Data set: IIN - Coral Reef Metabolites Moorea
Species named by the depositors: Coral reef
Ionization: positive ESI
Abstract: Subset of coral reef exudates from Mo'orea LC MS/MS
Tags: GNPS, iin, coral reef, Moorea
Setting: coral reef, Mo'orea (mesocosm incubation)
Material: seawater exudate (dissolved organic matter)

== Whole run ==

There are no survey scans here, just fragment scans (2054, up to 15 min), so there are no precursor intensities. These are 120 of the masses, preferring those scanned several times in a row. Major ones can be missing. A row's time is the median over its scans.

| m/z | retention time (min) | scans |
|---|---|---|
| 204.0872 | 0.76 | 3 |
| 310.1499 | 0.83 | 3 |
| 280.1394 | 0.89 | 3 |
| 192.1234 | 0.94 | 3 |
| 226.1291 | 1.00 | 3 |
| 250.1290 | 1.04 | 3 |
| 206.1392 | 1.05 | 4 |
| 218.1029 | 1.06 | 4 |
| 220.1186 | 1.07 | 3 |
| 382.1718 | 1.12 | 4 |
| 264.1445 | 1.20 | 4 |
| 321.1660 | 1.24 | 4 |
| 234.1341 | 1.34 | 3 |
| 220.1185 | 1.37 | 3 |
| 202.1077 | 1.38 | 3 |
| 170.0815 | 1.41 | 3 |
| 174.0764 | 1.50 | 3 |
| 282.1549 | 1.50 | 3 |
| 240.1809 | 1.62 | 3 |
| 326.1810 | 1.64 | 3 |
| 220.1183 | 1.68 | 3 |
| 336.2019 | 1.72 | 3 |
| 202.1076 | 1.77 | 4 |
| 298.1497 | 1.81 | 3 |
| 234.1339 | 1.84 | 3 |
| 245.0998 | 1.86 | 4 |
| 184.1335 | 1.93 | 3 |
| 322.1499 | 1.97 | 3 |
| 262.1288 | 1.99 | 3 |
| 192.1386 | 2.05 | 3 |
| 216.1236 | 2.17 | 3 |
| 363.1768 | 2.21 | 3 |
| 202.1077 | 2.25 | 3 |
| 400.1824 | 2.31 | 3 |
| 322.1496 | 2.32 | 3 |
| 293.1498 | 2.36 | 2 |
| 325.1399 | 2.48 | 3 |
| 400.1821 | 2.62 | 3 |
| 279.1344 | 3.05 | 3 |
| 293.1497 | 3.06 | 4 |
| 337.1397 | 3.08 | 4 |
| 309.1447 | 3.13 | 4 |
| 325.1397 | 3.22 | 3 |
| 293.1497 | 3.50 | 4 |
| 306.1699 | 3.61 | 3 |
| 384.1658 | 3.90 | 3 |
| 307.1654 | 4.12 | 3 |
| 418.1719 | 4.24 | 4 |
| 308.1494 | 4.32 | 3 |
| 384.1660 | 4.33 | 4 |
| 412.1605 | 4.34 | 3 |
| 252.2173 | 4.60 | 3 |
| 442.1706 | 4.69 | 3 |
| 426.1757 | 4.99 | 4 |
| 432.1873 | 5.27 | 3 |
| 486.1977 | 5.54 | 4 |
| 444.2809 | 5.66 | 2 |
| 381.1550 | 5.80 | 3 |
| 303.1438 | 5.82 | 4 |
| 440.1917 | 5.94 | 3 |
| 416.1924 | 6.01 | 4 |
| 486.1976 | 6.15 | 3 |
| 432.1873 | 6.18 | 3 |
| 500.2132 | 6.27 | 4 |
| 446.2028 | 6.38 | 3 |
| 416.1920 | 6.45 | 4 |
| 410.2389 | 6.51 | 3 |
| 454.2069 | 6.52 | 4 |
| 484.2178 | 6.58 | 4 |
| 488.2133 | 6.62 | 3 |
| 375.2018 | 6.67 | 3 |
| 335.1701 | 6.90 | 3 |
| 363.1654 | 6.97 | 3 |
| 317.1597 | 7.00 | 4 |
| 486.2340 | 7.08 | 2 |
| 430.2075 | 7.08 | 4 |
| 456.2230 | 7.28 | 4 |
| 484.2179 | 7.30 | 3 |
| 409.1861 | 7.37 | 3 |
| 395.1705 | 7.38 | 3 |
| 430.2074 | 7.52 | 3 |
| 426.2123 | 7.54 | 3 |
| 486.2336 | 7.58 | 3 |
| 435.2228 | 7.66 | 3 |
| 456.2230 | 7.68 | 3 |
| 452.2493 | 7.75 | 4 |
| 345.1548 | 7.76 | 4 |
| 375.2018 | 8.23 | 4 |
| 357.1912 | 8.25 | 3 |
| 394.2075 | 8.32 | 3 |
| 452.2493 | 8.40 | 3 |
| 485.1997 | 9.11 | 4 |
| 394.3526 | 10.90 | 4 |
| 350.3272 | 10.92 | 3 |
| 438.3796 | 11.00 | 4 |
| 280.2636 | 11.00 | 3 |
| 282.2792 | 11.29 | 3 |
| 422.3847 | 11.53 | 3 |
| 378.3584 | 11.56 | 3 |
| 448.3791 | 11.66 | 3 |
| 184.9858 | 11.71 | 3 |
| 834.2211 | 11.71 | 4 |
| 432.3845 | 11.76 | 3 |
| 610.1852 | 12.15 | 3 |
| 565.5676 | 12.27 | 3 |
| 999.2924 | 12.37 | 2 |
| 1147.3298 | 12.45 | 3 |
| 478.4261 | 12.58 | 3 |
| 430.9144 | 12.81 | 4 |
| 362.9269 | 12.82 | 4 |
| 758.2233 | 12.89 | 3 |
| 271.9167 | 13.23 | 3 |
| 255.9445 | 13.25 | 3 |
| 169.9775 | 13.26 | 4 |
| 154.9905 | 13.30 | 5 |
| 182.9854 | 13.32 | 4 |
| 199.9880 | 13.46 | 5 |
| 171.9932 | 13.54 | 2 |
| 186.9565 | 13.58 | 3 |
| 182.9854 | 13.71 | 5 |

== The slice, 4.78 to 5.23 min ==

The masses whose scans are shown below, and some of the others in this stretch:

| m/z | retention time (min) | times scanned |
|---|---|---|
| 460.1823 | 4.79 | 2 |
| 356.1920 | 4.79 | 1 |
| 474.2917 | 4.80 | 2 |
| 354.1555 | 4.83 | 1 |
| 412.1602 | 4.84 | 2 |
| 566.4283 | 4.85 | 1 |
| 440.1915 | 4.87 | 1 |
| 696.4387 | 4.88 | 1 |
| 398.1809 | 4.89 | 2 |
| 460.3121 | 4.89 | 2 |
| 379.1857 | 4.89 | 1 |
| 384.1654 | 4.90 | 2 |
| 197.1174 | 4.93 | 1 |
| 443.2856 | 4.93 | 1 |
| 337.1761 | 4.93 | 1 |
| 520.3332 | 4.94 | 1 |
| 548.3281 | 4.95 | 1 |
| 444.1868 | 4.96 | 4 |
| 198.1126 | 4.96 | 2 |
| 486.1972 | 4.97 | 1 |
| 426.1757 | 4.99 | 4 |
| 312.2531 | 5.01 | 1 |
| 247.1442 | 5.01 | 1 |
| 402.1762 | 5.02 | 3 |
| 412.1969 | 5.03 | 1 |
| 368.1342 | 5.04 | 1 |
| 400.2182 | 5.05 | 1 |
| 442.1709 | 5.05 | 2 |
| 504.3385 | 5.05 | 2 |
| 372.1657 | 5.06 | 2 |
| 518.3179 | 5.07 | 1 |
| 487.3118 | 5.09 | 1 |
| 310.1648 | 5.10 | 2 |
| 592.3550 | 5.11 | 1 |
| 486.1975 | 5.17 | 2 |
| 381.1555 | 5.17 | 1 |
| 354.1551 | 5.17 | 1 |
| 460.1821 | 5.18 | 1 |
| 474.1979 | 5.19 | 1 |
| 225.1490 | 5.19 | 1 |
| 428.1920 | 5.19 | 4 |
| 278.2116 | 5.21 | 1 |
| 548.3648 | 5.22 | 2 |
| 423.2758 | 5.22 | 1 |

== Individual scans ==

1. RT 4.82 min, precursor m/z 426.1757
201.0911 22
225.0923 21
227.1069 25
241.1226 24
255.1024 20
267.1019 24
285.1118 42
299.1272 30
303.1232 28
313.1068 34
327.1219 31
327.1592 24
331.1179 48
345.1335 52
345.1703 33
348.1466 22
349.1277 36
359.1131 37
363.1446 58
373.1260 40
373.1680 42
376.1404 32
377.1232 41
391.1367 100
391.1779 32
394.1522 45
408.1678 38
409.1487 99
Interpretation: Ion formula C20H28NO9+; adduct and structure open. (p = 1.00).
Peak formulas, by exact mass: 201.0911 C13H13O2+; 227.1069 C15H15O2+; 241.1226 C16H17O2+; 267.1019 C17H15O3+; 285.1118 C17H17O4+; 299.1272 C18H19O4+; 303.1232 C17H19O5+; 313.1068 C18H17O5+; 327.1219 C19H19O5+; 331.1179 C18H19O6+; 345.1335 C19H21O6+; 349.1277 C18H21O7+; 359.1131 C19H19O7+; 363.1446 C19H23O7+; 376.1404 C19H22NO7+; 377.1232 C19H21O8+; 409.1487 C20H25O9+

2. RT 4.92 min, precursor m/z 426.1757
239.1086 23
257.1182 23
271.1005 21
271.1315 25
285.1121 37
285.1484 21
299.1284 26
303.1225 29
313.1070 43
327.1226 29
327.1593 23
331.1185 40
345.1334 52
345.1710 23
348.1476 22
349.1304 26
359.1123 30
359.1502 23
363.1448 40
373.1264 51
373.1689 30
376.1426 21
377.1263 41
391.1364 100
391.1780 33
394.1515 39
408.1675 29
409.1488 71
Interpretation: Ion formula C20H28NO9+; adduct and structure open. (p = 1.00).
Peak formulas, by exact mass: 257.1182 C16H17O3+; 285.1121 C17H17O4+; 285.1484 C18H21O3+; 299.1284 C18H19O4+; 303.1225 C17H19O5+; 313.1070 C18H17O5+; 327.1226 C19H19O5+; 331.1185 C18H19O6+; 345.1334 C19H21O6+; 359.1123 C19H19O7+; 363.1448 C19H23O7+; 394.1515 C19H24NO8+; 409.1488 C20H25O9+

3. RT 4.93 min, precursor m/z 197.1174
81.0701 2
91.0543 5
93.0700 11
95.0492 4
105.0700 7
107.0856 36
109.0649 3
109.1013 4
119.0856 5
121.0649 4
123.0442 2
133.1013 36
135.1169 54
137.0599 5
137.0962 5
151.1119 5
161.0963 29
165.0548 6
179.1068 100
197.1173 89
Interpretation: C11H16O3, seen as [M+H]+. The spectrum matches Loliolide, CC1(C)CC(O)CC2(C)OC(=O)C=C12 (MSI level 2).
Peak formulas, by exact mass: 81.0701 C6H9+; 91.0543 C7H7+; 93.0700 C7H9+; 95.0492 C6H7O+; 105.0700 C8H9+; 107.0856 C8H11+; 109.0649 C7H9O+; 109.1013 C8H13+; 119.0856 C9H11+; 121.0649 C8H9O+; 123.0442 C7H7O2+; 133.1013 C10H13+; 135.1169 C10H15+; 137.0599 C8H9O2+; 137.0962 C9H13O+; 151.1119 C10H15O+; 161.0963 C11H13O+; 179.1068 C11H15O2+; 197.1173 C11H17O3+ precursor

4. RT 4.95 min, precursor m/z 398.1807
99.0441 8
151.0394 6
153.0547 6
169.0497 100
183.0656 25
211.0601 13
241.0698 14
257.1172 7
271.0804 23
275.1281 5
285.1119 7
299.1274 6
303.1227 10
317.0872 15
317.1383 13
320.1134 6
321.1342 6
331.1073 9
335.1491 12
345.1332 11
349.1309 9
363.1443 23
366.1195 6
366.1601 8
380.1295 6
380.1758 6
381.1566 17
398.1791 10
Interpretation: Ion C19H28NO8+, likely [M+NH4]+ of C19H24O8; structure open. (p = 0.99).
Peak formulas, by exact mass: 99.0441 C5H7O2+; 151.0394 C8H7O3+; 153.0547 C8H9O3+; 169.0497 C8H9O4+; 183.0656 C9H11O4+; 211.0601 C10H11O5+; 257.1172 C16H17O3+; 275.1281 C16H19O4+; 285.1119 C17H17O4+; 299.1274 C18H19O4+; 303.1227 C17H19O5+; 317.1383 C18H21O5+; 320.1134 C16H18NO6+; 321.1342 C17H21O6+; 335.1491 C18H23O6+; 345.1332 C19H21O6+; 363.1443 C19H23O7+; 398.1791 C19H28NO8+ precursor

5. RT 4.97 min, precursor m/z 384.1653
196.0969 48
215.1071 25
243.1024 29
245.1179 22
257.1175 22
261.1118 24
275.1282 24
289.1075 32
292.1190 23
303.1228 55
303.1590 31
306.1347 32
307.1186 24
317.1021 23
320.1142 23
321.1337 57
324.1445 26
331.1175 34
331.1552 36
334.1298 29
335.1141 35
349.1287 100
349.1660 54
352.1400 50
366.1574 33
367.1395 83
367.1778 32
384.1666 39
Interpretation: Ion formula C18H26NO8+; adduct and structure open. (p = 1.00).
Peak formulas, by exact mass: 196.0969 C10H14NO3+; 215.1071 C14H15O2+; 243.1024 C15H15O3+; 245.1179 C15H17O3+; 257.1175 C16H17O3+; 261.1118 C15H17O4+; 275.1282 C16H19O4+; 289.1075 C16H17O5+; 292.1190 C15H18NO5+; 303.1228 C17H19O5+; 306.1347 C16H20NO5+; 307.1186 C16H19O6+; 317.1021 C17H17O6+; 320.1142 C16H18NO6+; 321.1337 C17H21O6+; 324.1445 C16H22NO6+; 331.1175 C18H19O6+; 334.1298 C17H20NO6+; 349.1287 C18H21O7+; 352.1400 C17H22NO7+; 367.1395 C18H23O8+; 384.1666 C18H26NO8+ precursor

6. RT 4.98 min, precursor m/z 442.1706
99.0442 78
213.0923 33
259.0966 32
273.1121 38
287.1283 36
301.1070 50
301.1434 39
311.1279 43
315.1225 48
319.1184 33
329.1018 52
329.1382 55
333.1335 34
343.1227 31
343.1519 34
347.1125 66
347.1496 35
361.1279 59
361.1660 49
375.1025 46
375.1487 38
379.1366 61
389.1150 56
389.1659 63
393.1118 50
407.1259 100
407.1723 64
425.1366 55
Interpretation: Ion formula C20H28NO10+; adduct and structure open. (p = 0.99).
Peak formulas, by exact mass: 99.0442 C5H7O2+; 259.0966 C15H15O4+; 273.1121 C16H17O4+; 287.1283 C17H19O4+; 301.1070 C17H17O5+; 301.1434 C18H21O4+; 311.1279 C19H19O4+; 315.1225 C18H19O5+; 319.1184 C17H19O6+; 329.1018 C18H17O6+; 329.1382 C19H21O5+; 333.1335 C18H21O6+; 347.1125 C18H19O7+; 347.1496 C19H23O6+; 361.1279 C19H21O7+

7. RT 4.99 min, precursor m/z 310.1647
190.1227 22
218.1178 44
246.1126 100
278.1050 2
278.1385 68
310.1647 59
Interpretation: Ion formula C16H24NO5+; adduct and structure open. (p = 1.00).
Peak formulas, by exact mass: 190.1227 C12H16NO+; 218.1178 C13H16NO2+; 246.1126 C14H16NO3+; 278.1385 C15H20NO4+; 310.1647 C16H24NO5+ precursor

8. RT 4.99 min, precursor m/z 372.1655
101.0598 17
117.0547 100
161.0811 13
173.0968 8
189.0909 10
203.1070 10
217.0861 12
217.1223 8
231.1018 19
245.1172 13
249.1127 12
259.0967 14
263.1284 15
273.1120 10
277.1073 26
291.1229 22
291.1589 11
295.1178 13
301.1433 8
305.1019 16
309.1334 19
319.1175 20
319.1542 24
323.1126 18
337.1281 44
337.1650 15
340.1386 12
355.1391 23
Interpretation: Ion C17H26NO8+, likely [M+NH4]+ of C17H22O8; structure open. (p = 0.95).
Peak formulas, by exact mass: 101.0598 C5H9O2+; 117.0547 C5H9O3+; 161.0811 C7H13O4+; 173.0968 C12H13O+; 189.0909 C12H13O2+; 203.1070 C13H15O2+; 217.1223 C14H17O2+; 231.1018 C14H15O3+; 245.1172 C15H17O3+; 249.1127 C14H17O4+; 259.0967 C15H15O4+; 263.1284 C15H19O4+; 273.1120 C16H17O4+; 277.1073 C15H17O5+; 291.1229 C16H19O5+; 295.1178 C15H19O6+; 305.1019 C16H17O6+; 309.1334 C16H21O6+; 319.1175 C17H19O6+; 323.1126 C16H19O7+; 337.1281 C17H21O7+; 340.1386 C16H22NO7+; 355.1391 C17H23O8+

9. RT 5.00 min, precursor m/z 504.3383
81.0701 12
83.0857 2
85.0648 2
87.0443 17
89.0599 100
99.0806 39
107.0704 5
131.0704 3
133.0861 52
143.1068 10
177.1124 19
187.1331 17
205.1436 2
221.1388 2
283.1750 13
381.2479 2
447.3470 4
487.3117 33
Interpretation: Ion C22H50NO11+, likely [M+NH4]+ of C22H46O11; structure open. (p = 0.98).
Peak formulas, by exact mass: 81.0701 C6H9+; 87.0443 C4H7O2+; 89.0599 C4H9O2+; 99.0806 C6H11O+; 107.0704 C4H11O3+; 133.0861 C6H13O3+; 143.1068 C8H15O2+; 177.1124 C8H17O4+; 187.1331 C10H19O3+; 283.1750 C12H27O7+; 487.3117 C22H47O11+

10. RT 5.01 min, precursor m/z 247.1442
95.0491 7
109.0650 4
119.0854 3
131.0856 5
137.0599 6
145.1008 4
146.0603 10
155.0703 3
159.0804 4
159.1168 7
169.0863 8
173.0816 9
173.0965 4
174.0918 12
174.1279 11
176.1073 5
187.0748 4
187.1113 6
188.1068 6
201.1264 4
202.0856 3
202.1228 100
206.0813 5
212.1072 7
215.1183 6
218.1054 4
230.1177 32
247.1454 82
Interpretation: Ion formula C14H19N2O2+; adduct and structure open. (p = 1.00).
Peak formulas, by exact mass: 95.0491 C6H7O+; 109.0650 C7H9O+; 131.0856 C10H11+; 137.0599 C8H9O2+; 145.1008 C11H13+; 146.0603 C9H8NO+; 159.1168 C12H15+; 174.0918 C11H12NO+; 174.1279 C12H16N+; 176.1073 C11H14NO+; 187.0748 C12H11O2+; 187.1113 C13H15O+; 188.1068 C12H14NO+; 202.1228 C13H16NO+; 212.1072 C14H14NO+; 215.1183 C13H15N2O+; 230.1177 C14H16NO2+; 247.1454 C14H19N2O2+ precursor

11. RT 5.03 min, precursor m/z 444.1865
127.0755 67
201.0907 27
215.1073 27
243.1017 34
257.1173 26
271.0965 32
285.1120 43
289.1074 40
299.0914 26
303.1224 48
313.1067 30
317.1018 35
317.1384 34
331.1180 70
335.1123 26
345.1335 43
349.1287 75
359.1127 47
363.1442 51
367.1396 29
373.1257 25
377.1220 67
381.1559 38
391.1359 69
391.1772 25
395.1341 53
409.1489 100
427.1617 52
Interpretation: Ion C20H30NO10+, likely [M+NH4]+ of C20H26O10; structure open. (p = 0.95).
Peak formulas, by exact mass: 127.0755 C7H11O2+; 201.0907 C13H13O2+; 215.1073 C14H15O2+; 243.1017 C15H15O3+; 285.1120 C17H17O4+; 299.0914 C17H15O5+; 303.1224 C17H19O5+; 313.1067 C18H17O5+; 317.1018 C17H17O6+; 317.1384 C18H21O5+; 331.1180 C18H19O6+; 335.1123 C17H19O7+; 345.1335 C19H21O6+; 349.1287 C18H21O7+; 359.1127 C19H19O7+; 363.1442 C19H23O7+; 367.1396 C18H23O8+; 381.1559 C19H25O8+; 395.1341 C19H23O9+; 409.1489 C20H25O9+; 427.1617 C20H27O10+

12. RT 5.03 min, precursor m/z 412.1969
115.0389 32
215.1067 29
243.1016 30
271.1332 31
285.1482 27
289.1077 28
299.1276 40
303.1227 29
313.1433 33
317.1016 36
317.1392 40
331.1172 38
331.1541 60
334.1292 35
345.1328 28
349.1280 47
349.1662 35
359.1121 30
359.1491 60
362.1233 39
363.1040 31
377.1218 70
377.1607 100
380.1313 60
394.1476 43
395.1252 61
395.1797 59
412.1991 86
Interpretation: Ion formula C20H30NO8+; adduct and structure open. (p = 0.99).
Peak formulas, by exact mass: 115.0389 C5H7O3+; 215.1067 C14H15O2+; 271.1332 C17H19O3+; 285.1482 C18H21O3+; 299.1276 C18H19O4+; 303.1227 C17H19O5+; 313.1433 C19H21O4+; 317.1016 C17H17O6+; 317.1392 C18H21O5+; 331.1172 C18H19O6+; 331.1541 C19H23O5+; 334.1292 C17H20NO6+; 345.1328 C19H21O6+; 349.1280 C18H21O7+; 349.1662 C19H25O6+; 359.1491 C20H23O6+; 377.1607 C20H25O7+; 412.1991 C20H30NO8+ precursor

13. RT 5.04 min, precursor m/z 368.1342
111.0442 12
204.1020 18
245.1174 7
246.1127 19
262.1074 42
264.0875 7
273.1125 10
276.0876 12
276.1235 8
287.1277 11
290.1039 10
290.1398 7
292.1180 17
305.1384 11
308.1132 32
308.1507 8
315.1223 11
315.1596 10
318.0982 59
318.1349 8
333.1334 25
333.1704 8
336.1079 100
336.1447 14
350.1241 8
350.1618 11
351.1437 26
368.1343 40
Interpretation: Ion formula probably C17H22NO8+. (p = 0.88).
Peak formulas, by exact mass: 111.0442 C6H7O2+; 204.1020 C12H14NO2+; 245.1174 C15H17O3+; 246.1127 C14H16NO3+; 262.1074 C14H16NO4+; 264.0875 C13H14NO5+; 273.1125 C16H17O4+; 276.0876 C14H14NO5+; 276.1235 C15H18NO4+; 290.1398 C16H20NO4+; 292.1180 C15H18NO5+; 308.1132 C15H18NO6+; 318.0982 C16H16NO6+; 336.1079 C16H18NO7+; 350.1241 C17H20NO7+; 368.1343 C17H22NO8+ precursor

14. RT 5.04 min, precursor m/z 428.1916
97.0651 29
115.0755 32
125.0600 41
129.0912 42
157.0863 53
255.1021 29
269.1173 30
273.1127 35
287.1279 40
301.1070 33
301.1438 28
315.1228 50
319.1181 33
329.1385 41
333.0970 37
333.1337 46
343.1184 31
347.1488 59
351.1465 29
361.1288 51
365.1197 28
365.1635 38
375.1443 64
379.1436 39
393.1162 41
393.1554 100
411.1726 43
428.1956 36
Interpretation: Ion C20H30NO9+, likely [M+NH4]+ of C20H26O9; structure open. (p = 0.97).
Peak formulas, by exact mass: 97.0651 C6H9O+; 115.0755 C6H11O2+; 125.0600 C7H9O2+; 129.0912 C7H13O2+; 157.0863 C8H13O3+; 269.1173 C17H17O3+; 287.1279 C17H19O4+; 301.1070 C17H17O5+; 301.1438 C18H21O4+; 315.1228 C18H19O5+; 319.1181 C17H19O6+; 329.1385 C19H21O5+; 333.0970 C17H17O7+; 333.1337 C18H21O6+; 343.1184 C19H19O6+; 347.1488 C19H23O6+; 361.1288 C19H21O7+; 375.1443 C20H23O7+; 393.1554 C20H25O8+; 428.1956 C20H30NO9+ precursor

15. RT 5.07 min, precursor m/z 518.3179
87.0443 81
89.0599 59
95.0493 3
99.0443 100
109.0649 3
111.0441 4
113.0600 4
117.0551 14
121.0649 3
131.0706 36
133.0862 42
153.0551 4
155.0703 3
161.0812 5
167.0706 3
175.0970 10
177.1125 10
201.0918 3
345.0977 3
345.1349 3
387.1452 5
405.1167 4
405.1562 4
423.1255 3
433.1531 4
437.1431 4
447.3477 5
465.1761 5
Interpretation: Ion C22H48NO12+, likely [M+NH4]+ of C22H44O12; structure open. (p = 0.97).
Possible structures for C22H44O12 [M+NH4]+ (probability): COC(=O)CCOCCOCCOCCOCCOCCOCCOCCOCCOCCO: 0.47; COCCOCCOCCOCCOCCOCCOCCOCCOCCOCCC(=O)O: 0.04; none of these: 0.49
Peak formulas, by exact mass: 87.0443 C4H7O2+; 89.0599 C4H9O2+; 99.0443 C5H7O2+; 111.0441 C6H7O2+; 117.0551 C5H9O3+; 131.0706 C6H11O3+; 133.0862 C6H13O3+; 161.0812 C7H13O4+; 175.0970 C8H15O4+; 177.1125 C8H17O4+

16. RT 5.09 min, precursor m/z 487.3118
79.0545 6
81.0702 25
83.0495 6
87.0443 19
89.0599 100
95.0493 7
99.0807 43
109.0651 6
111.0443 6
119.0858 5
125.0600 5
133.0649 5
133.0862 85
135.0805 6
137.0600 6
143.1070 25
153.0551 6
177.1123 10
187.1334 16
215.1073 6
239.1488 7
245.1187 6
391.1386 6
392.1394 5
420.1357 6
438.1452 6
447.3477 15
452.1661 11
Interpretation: Comes out with scan 9, and together they fit one molecule, C22H46O11, as [M+NH4]+ there and [M+H]+ here. So this ion is probably C22H47O11+.
Peak formulas, by exact mass: 79.0545 C6H7+; 81.0702 C6H9+; 83.0495 C5H7O+; 87.0443 C4H7O2+; 89.0599 C4H9O2+; 95.0493 C6H7O+; 99.0807 C6H11O+; 109.0651 C7H9O+; 111.0443 C6H7O2+; 119.0858 C9H11+; 125.0600 C7H9O2+; 133.0649 C9H9O+; 133.0862 C6H13O3+; 135.0805 C9H11O+; 137.0600 C8H9O2+; 143.1070 C8H15O2+; 153.0551 C8H9O3+; 177.1123 C8H17O4+; 187.1334 C10H19O3+; 215.1073 C14H15O2+; 239.1488 C10H23O6+

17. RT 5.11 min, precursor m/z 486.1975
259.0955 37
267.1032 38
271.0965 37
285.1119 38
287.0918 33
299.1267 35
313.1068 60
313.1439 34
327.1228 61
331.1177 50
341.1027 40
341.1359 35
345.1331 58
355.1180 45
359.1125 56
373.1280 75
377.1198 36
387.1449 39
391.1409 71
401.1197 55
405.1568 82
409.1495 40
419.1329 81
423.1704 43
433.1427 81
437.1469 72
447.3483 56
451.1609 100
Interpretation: Ion C22H32NO11+, likely [M+NH4]+ of C22H28O11; structure open.

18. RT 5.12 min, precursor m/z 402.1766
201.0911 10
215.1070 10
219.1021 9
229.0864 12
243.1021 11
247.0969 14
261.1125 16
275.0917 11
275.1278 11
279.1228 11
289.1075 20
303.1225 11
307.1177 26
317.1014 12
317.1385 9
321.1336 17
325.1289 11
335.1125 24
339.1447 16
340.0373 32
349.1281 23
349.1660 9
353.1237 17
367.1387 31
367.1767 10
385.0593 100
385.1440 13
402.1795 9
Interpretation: Ion C18H28NO9+, likely [M+NH4]+ of C18H24O9; structure open. (p = 0.95).
Peak formulas, by exact mass: 201.0911 C13H13O2+; 215.1070 C14H15O2+; 219.1021 C13H15O3+; 243.1021 C15H15O3+; 261.1125 C15H17O4+; 275.0917 C15H15O5+; 275.1278 C16H19O4+; 279.1228 C15H19O5+; 289.1075 C16H17O5+; 303.1225 C17H19O5+; 307.1177 C16H19O6+; 317.1014 C17H17O6+; 321.1336 C17H21O6+; 325.1289 C16H21O7+; 335.1125 C17H19O7+; 339.1447 C17H23O7+; 349.1281 C18H21O7+; 353.1237 C17H21O8+; 367.1387 C18H23O8+; 402.1795 C18H28NO9+ precursor

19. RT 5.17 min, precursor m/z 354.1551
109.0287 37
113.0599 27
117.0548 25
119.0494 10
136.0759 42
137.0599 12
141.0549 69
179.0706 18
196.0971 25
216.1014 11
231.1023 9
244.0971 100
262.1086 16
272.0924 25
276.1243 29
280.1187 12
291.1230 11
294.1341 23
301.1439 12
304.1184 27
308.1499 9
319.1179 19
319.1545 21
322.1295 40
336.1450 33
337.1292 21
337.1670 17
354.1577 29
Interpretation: Ion formula C17H24NO7+; adduct and structure open. (p = 1.00).
Peak formulas, by exact mass: 109.0287 C6H5O2+; 113.0599 C6H9O2+; 117.0548 C5H9O3+; 119.0494 C8H7O+; 136.0759 C8H10NO+; 137.0599 C8H9O2+; 141.0549 C7H9O3+; 179.0706 C10H11O3+; 196.0971 C10H14NO3+; 216.1014 C13H14NO2+; 231.1023 C14H15O3+; 244.0971 C14H14NO3+; 262.1086 C14H16NO4+; 272.0924 C15H14NO4+; 276.1243 C15H18NO4+; 280.1187 C14H18NO5+; 291.1230 C16H19O5+; 294.1341 C15H20NO5+; 304.1184 C16H18NO5+; 308.1499 C16H22NO5+; 319.1179 C17H19O6+; 322.1295 C16H20NO6+; 336.1450 C17H22NO6+; 337.1292 C17H21O7+; 354.1577 C17H24NO7+ precursor

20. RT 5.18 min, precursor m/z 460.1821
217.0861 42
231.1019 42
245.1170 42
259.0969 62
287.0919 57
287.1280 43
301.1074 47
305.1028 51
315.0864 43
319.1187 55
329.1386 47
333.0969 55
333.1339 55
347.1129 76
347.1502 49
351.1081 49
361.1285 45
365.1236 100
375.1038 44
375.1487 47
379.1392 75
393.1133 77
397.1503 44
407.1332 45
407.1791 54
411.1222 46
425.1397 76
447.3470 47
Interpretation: Ion formula C20H30NO11+; adduct and structure open. (p = 0.99).
Peak formulas, by exact mass: 217.0861 C13H13O3+; 231.1019 C14H15O3+; 245.1170 C15H17O3+; 287.1280 C17H19O4+; 301.1074 C17H17O5+; 315.0864 C17H15O6+; 319.1187 C17H19O6+; 329.1386 C19H21O5+; 333.0969 C17H17O7+; 333.1339 C18H21O6+; 347.1129 C18H19O7+; 347.1502 C19H23O6+; 351.1081 C17H19O8+; 361.1285 C19H21O7+; 365.1236 C18H21O8+; 379.1392 C19H23O8+; 397.1503 C19H25O9+; 407.1332 C20H23O9+; 407.1791 C17H29NO10+•

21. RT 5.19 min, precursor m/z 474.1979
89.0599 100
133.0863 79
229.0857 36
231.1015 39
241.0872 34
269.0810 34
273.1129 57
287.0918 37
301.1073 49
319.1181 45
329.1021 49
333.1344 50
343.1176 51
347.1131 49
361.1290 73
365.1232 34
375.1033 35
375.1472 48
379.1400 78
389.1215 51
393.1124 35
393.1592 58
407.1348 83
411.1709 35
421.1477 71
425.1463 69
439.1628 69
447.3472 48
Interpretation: Ion formula C21H32NO11+; adduct and structure open. (p = 0.93).
Peak formulas, by exact mass: 89.0599 C4H9O2+; 133.0863 C6H13O3+; 229.0857 C14H13O3+; 231.1015 C14H15O3+; 329.1021 C18H17O6+; 333.1344 C18H21O6+; 343.1176 C19H19O6+; 347.1131 C18H19O7+; 361.1290 C19H21O7+; 365.1232 C18H21O8+; 379.1400 C19H23O8+; 407.1348 C20H23O9+

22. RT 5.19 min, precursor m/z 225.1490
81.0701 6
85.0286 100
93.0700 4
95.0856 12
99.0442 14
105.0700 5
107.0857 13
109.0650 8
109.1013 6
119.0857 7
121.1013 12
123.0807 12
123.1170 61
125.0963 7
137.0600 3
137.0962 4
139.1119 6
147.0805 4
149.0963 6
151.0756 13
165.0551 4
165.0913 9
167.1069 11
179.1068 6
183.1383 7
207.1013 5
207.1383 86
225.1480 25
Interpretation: Ion formula C13H21O3+; adduct and structure open. (p = 1.00).
Peak formulas, by exact mass: 81.0701 C6H9+; 85.0286 C4H5O2+; 95.0856 C7H11+; 99.0442 C5H7O2+; 105.0700 C8H9+; 107.0857 C8H11+; 109.0650 C7H9O+; 109.1013 C8H13+; 119.0857 C9H11+; 121.1013 C9H13+; 123.0807 C8H11O+; 123.1170 C9H15+; 125.0963 C8H13O+; 137.0962 C9H13O+; 139.1119 C9H15O+; 149.0963 C10H13O+; 151.0756 C9H11O2+; 165.0913 C10H13O2+; 167.1069 C10H15O2+; 179.1068 C11H15O2+; 183.1383 C11H19O2+; 207.1383 C13H19O2+; 225.1480 C13H21O3+ precursor

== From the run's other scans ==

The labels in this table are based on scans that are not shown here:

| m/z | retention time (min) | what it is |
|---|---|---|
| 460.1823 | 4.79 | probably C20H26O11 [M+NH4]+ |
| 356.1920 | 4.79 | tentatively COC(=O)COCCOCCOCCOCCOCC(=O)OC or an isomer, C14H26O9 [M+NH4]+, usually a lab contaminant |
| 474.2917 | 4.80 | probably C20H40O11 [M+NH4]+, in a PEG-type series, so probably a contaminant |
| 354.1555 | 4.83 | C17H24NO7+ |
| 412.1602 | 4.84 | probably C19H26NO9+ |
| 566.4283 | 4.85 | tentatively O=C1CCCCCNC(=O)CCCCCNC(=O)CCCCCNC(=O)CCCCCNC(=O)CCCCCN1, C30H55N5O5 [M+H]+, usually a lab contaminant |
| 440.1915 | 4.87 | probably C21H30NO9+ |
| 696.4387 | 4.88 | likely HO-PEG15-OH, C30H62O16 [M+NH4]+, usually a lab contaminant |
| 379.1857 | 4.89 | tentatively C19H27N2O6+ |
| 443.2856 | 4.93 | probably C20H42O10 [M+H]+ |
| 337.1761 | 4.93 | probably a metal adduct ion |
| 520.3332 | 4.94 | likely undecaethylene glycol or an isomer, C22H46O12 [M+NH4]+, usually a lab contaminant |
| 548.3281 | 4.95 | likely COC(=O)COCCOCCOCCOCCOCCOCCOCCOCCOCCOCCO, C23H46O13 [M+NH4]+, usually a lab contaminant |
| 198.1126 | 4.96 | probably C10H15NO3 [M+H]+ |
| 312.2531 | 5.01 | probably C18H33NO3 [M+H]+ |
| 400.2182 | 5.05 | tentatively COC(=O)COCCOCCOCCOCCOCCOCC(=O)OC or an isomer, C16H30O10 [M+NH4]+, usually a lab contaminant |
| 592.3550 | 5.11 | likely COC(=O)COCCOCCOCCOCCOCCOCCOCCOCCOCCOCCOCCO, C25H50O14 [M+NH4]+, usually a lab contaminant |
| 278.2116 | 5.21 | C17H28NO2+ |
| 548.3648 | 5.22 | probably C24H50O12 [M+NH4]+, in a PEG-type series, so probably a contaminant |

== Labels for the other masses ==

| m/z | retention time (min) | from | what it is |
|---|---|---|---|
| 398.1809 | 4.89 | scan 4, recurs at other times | probably C19H24O8 [M+NH4]+ (perhaps background, or a peak's tail) |
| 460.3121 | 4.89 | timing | probably [M+NH4]+ of the molecule that gives 443.2856 (C20H42O10) |
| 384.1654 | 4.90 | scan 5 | C18H26NO8+ |
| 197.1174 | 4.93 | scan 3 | putatively Loliolide, C11H16O3 [M+H]+ |
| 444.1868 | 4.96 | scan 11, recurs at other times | probably C20H26O10 [M+NH4]+ (perhaps background, or a peak's tail) |
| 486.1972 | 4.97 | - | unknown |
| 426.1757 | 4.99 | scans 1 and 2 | C20H28NO9+ |
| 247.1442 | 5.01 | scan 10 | C14H19N2O2+ |
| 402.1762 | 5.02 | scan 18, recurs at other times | probably C18H24O9 [M+NH4]+ (perhaps background, or a peak's tail) |
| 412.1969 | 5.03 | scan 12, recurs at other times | C20H30NO8+ (perhaps background, or a peak's tail) |
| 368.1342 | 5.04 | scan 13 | tentatively C17H22NO8+ |
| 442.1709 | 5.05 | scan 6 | C20H28NO10+ |
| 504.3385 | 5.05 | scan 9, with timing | probably [M+NH4]+ of the molecule that gives 487.3118 (C22H46O11) |
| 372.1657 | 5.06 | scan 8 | probably C17H22O8 [M+NH4]+ |
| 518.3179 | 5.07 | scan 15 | probably C22H44O12 [M+NH4]+, in a PEG-type series, so probably a contaminant |
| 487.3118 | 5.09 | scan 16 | probably C22H46O11 [M+H]+ |
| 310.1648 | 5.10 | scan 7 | C16H24NO5+ |
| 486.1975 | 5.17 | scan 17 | probably C22H28O11 [M+NH4]+ |
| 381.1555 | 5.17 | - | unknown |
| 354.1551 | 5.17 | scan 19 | C17H24NO7+ |
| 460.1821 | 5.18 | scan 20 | C20H30NO11+ |
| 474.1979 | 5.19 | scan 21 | C21H32NO11+ |
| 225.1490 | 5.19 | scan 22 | C13H21O3+ |
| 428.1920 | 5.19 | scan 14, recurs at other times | probably C20H26O9 [M+NH4]+ (perhaps background, or a peak's tail) |
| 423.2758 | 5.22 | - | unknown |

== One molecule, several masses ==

- At 4.93 min, 2 masses probably come from one molecule, C20H42O10: 443.2856 [M+H]+ and 460.3121 [M+NH4]+.
- At 5.09 min, 2 masses probably come from one molecule, C22H46O11: 487.3118 [M+H]+ and 504.3385 [M+NH4]+.